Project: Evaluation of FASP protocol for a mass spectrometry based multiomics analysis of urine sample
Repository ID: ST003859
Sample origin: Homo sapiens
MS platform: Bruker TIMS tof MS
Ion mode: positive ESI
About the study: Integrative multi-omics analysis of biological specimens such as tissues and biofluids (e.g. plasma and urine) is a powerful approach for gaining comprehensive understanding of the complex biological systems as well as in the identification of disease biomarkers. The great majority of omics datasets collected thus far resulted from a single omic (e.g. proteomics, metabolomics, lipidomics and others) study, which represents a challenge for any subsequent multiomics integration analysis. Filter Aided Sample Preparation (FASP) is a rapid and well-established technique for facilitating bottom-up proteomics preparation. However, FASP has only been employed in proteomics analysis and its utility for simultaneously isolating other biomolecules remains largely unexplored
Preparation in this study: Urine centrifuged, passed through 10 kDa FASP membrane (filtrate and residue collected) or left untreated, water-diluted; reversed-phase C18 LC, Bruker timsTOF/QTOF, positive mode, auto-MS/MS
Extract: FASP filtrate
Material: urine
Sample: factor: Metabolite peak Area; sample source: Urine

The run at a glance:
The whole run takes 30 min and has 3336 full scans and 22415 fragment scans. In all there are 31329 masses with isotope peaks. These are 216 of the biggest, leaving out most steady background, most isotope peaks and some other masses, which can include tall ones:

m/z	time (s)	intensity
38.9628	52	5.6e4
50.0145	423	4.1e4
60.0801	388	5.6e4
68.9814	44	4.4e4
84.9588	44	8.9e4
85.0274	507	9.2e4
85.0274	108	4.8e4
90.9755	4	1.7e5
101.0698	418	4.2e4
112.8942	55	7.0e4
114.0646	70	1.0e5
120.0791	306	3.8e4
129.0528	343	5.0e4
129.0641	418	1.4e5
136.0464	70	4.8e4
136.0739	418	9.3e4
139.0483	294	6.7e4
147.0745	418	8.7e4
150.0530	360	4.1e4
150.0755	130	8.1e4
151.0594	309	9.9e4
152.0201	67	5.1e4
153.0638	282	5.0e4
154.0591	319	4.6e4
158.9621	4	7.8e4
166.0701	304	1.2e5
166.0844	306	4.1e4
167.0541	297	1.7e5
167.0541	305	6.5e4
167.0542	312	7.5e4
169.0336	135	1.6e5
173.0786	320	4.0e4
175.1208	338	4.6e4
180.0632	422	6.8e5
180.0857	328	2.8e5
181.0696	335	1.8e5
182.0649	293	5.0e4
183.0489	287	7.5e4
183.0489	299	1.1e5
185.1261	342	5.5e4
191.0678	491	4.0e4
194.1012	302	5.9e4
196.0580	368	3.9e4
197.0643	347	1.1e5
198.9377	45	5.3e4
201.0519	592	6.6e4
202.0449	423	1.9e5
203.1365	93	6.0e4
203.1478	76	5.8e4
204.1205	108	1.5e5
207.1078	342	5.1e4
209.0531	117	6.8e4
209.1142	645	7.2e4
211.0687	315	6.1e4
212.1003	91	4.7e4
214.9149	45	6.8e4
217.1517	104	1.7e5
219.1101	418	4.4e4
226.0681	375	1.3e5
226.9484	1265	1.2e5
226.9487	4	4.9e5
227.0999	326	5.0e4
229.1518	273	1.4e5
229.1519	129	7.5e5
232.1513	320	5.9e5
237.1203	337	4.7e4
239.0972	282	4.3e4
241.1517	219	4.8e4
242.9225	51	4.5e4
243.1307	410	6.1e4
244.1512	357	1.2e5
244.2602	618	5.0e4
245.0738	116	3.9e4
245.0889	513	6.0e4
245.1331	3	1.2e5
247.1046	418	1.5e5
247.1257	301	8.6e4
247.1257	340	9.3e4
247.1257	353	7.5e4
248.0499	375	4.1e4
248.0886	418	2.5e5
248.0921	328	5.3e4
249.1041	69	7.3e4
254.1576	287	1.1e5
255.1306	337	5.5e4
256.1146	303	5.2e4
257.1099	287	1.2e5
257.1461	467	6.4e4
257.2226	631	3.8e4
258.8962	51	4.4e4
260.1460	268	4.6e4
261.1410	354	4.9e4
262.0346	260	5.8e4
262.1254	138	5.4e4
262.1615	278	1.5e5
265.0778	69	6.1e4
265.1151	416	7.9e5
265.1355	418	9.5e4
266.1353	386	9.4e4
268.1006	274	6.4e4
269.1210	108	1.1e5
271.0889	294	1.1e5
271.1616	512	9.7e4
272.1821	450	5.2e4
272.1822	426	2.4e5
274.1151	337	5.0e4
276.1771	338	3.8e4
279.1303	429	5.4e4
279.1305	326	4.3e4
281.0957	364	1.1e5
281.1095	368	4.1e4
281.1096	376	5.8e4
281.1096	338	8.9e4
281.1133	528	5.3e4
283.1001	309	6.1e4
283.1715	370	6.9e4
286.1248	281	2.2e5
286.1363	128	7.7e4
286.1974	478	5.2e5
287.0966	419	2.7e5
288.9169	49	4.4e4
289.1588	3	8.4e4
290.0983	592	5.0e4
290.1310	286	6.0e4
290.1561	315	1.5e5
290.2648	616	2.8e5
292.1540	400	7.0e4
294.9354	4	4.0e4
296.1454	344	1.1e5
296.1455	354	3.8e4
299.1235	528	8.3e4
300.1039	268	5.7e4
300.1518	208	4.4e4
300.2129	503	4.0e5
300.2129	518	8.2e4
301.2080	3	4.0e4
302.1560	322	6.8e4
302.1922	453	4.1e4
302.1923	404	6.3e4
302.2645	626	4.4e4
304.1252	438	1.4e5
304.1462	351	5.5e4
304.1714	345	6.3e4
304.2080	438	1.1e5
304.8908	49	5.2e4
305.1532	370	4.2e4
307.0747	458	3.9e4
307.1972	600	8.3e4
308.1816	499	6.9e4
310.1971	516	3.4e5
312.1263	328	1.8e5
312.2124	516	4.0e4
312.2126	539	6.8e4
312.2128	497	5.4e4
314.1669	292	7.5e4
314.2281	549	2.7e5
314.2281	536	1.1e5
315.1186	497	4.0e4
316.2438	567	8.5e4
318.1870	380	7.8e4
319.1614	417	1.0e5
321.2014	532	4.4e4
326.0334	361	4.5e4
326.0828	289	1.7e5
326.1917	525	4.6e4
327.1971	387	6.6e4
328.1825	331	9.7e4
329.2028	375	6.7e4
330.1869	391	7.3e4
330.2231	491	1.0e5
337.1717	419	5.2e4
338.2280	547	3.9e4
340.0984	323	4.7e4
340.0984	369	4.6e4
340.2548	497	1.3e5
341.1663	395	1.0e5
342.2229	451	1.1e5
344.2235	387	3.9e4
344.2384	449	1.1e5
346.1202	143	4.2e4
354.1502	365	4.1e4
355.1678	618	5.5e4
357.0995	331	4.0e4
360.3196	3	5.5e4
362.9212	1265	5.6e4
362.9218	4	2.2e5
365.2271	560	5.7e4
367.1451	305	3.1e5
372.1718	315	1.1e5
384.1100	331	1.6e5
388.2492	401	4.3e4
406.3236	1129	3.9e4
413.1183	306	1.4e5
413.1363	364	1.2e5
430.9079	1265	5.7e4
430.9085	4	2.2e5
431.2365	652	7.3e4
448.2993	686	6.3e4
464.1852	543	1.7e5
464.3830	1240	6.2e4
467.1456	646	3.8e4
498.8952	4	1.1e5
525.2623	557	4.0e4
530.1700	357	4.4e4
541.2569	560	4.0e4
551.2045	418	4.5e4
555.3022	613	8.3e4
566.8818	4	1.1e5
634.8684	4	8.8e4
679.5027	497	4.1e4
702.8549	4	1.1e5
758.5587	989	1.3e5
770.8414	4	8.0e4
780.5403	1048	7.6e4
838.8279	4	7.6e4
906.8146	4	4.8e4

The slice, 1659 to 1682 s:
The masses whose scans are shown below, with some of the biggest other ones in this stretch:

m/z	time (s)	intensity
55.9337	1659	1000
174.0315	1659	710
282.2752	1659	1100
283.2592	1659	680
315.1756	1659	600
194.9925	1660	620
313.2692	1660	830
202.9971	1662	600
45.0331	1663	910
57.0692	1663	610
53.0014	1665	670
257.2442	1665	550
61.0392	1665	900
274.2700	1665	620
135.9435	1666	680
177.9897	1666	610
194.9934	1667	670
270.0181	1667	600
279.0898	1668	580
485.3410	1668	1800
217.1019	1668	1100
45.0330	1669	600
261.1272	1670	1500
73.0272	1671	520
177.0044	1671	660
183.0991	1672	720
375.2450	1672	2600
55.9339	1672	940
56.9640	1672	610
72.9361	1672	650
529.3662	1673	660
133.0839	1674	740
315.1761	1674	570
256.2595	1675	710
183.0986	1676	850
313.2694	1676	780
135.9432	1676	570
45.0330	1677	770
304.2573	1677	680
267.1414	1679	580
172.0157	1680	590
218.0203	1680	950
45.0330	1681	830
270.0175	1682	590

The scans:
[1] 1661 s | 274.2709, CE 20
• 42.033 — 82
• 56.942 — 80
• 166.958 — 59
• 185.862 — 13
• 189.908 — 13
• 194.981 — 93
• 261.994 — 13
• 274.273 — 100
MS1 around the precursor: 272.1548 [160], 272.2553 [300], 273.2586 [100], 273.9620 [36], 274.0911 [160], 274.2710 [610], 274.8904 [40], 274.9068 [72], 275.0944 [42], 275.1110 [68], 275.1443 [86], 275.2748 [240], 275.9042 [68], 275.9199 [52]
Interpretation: Ion formula probably C16H36NO2+. This ion alone may not settle the call. Some main peaks are unassigned, so the spectrum may be mixed.

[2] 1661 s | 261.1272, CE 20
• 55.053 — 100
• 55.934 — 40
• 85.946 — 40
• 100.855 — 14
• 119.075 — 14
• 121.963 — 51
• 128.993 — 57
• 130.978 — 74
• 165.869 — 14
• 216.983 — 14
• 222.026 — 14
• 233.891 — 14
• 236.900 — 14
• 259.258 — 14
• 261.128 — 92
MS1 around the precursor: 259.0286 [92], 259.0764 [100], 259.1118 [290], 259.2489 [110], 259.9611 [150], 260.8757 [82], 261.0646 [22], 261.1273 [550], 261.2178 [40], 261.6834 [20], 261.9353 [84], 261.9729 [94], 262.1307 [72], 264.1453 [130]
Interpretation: Ion formula probably C10H22NaO6+. This ion alone may not settle the call. Some main peaks are unassigned, so the spectrum may be mixed.

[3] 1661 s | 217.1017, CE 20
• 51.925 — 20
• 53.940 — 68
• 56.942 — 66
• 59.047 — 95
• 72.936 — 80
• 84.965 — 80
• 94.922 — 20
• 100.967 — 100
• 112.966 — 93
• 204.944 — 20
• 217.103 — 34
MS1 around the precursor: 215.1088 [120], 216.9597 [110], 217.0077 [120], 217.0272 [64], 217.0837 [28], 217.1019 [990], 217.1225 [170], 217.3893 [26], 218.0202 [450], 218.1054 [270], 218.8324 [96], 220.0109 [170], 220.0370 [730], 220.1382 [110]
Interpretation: Likely inorganic or metal-containing ion. A better scan would help confirm this.

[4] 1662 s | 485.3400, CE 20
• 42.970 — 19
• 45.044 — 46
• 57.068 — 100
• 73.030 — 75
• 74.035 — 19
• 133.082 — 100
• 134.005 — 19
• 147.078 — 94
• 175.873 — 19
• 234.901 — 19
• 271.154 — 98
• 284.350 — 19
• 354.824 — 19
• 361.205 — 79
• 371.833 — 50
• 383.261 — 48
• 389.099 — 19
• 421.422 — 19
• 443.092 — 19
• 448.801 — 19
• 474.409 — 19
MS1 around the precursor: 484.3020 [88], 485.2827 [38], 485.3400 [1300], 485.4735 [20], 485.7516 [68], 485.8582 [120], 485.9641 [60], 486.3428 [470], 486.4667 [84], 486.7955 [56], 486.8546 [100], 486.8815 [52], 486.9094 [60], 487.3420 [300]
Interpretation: Low-mass fragments fit 73.030 C3H5O2+, 57.068 C4H9+.

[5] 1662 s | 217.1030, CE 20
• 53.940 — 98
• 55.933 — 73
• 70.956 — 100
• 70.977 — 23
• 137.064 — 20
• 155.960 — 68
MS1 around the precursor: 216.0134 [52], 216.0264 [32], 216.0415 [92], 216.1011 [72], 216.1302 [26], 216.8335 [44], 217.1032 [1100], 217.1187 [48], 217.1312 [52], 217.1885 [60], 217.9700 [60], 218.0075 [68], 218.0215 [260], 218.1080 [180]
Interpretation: Likely inorganic or metal-containing ion. A better scan would help confirm this.

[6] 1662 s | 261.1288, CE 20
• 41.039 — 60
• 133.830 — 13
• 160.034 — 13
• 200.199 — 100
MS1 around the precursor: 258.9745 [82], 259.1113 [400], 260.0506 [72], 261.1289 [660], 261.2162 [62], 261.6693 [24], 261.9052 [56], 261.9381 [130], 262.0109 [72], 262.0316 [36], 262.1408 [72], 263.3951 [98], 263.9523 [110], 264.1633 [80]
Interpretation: Ion formula C10H22NaO6+; adduct and structure open. This ion alone may not settle the call.

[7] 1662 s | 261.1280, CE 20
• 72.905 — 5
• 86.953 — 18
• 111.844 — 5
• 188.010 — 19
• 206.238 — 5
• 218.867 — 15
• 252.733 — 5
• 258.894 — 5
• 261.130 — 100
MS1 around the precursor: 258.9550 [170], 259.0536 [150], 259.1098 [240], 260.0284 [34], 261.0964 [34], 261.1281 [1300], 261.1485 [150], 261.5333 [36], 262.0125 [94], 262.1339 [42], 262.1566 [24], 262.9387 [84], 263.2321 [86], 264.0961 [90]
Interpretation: Ion formula C10H22NaO6+; adduct and structure open. This ion alone may not settle the call.

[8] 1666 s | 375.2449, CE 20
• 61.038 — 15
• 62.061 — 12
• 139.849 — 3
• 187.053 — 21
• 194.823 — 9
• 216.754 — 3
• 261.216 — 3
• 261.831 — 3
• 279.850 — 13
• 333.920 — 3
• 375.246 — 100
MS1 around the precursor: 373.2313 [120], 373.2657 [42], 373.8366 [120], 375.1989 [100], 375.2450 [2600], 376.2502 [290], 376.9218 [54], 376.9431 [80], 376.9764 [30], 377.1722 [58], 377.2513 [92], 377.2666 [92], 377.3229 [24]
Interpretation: Ion formula probably C21H36NaO4+. This ion alone may not settle the call.

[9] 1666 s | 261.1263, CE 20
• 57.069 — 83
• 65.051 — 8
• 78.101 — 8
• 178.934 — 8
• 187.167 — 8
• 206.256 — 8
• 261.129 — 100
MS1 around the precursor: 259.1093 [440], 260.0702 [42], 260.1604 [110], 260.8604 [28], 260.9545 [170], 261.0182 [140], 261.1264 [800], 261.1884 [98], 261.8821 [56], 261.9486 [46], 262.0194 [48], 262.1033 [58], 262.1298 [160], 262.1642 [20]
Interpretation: Tentatively pentaethylene glycol, OCCOCCOCCOCCOCCO or a related isomer (C10H22O6, [M+Na]+). This ion alone may not settle the call.
Peaks:
- 57.069 = C4H9+
- 261.129 = C10H22NaO6+ precursor

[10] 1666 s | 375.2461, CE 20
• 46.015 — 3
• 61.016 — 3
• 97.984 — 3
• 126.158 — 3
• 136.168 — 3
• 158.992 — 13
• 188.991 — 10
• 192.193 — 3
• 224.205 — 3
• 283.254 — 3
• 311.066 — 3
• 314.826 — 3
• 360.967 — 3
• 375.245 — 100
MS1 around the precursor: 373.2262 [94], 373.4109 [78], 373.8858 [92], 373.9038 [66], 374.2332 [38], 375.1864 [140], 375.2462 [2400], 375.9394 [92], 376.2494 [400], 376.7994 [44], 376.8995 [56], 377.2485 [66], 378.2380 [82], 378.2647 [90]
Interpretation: Ion formula probably C21H36NaO4+. This ion alone may not settle the call.

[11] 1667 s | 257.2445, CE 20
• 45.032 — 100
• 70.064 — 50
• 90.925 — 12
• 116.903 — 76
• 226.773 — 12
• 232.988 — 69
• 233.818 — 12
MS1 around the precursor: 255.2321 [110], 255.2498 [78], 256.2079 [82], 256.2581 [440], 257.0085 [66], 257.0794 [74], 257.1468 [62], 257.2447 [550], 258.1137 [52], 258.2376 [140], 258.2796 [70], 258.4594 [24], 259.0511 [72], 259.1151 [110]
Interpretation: Low-mass fragments fit 45.032 C2H5O+.

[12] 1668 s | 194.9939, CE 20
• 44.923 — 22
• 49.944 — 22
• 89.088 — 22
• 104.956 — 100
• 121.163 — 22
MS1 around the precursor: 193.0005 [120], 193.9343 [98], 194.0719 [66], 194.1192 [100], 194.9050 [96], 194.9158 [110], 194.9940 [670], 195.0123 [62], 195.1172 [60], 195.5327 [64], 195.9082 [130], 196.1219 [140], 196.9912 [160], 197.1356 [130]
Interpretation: Likely inorganic or metal-containing ion.

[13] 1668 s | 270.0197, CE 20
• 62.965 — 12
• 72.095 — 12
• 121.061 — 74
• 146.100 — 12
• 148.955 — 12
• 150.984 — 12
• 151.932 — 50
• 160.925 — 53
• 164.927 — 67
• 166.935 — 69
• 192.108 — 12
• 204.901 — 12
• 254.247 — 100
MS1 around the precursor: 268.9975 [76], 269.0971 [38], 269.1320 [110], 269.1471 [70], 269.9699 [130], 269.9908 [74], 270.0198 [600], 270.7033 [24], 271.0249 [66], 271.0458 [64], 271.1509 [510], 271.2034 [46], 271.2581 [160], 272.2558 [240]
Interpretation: Likely inorganic or metal-containing ion.

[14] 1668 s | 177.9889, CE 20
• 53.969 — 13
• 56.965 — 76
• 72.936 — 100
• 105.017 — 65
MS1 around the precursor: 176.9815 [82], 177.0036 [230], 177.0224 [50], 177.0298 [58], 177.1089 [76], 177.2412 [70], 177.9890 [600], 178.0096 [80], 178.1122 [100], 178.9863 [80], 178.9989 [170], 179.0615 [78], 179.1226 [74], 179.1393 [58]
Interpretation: Likely inorganic or metal-containing ion.

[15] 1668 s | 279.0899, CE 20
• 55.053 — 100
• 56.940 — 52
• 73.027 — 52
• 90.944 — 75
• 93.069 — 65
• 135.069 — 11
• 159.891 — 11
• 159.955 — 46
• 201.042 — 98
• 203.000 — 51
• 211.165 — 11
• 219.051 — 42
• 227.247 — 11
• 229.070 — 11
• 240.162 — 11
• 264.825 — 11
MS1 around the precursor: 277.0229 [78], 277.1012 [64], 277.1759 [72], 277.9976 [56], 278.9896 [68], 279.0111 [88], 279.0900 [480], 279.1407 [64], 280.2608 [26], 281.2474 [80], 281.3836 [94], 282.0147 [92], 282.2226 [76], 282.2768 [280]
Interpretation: Precursor loses C6H6 to 201.042. Low-mass fragments fit 73.027 C3H5O2+, 55.053 C4H7+.

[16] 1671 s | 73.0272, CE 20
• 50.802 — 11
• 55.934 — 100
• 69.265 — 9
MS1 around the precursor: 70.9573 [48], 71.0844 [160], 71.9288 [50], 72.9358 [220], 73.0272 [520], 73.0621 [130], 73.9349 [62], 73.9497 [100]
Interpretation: Ion formula probably C3H5O2+. May be an in-source fragment. Some main peaks are unassigned, so the spectrum may be mixed.

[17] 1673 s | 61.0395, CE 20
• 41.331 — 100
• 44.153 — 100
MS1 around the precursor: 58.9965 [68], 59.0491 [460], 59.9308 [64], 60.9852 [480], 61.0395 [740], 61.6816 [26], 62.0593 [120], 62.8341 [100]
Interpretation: Ion formula CH5N2O+; adduct and structure open. A better scan would help confirm this. Some main peaks are unassigned, so the spectrum may be mixed.

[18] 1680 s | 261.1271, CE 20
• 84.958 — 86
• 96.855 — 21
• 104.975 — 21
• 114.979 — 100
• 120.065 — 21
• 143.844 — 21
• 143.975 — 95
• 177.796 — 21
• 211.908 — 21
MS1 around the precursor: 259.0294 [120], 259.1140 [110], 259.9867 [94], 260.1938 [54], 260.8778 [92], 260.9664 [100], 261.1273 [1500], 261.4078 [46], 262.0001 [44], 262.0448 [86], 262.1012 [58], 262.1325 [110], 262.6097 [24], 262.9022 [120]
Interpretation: Ion formula probably C10H22NaO6+. This ion alone may not settle the call. Some main peaks are unassigned, so the spectrum may be mixed.

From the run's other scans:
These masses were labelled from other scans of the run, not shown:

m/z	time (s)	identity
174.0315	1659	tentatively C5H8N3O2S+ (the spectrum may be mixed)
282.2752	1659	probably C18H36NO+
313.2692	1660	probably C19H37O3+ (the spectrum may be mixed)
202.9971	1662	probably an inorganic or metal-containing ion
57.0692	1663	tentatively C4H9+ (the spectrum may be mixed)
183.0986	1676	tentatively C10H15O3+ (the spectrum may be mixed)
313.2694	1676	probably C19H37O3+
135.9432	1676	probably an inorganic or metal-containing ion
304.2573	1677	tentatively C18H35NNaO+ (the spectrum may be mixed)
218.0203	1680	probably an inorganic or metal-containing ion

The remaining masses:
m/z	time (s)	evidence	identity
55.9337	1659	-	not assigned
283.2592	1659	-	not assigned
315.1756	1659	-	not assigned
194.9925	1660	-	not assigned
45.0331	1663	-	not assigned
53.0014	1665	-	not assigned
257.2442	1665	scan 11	not assigned
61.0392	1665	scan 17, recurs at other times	probably CH5N2O+ (the spectrum may be mixed) (perhaps background, or a peak's tail)
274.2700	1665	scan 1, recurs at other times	tentatively C16H36NO2+ (the spectrum may be mixed) (perhaps background, or a peak's tail)
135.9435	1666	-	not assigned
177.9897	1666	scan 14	probably an inorganic or metal-containing ion
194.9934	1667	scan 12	probably an inorganic or metal-containing ion
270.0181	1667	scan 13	probably an inorganic or metal-containing ion
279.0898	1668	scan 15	not assigned
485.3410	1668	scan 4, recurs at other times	not assigned (perhaps background, or a peak's tail)
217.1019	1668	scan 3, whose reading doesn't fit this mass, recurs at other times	not assigned (perhaps background, or a peak's tail)
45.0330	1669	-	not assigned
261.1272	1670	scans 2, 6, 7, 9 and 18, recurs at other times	tentatively pentaethylene glycol or an isomer, C10H22O6 [M+Na]+, usually a lab contaminant (perhaps background, or a peak's tail)
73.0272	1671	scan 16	tentatively C3H5O2+ (the spectrum may be mixed)
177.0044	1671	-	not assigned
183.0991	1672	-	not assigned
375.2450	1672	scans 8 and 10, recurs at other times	tentatively C21H36NaO4+ (perhaps background, or a peak's tail)
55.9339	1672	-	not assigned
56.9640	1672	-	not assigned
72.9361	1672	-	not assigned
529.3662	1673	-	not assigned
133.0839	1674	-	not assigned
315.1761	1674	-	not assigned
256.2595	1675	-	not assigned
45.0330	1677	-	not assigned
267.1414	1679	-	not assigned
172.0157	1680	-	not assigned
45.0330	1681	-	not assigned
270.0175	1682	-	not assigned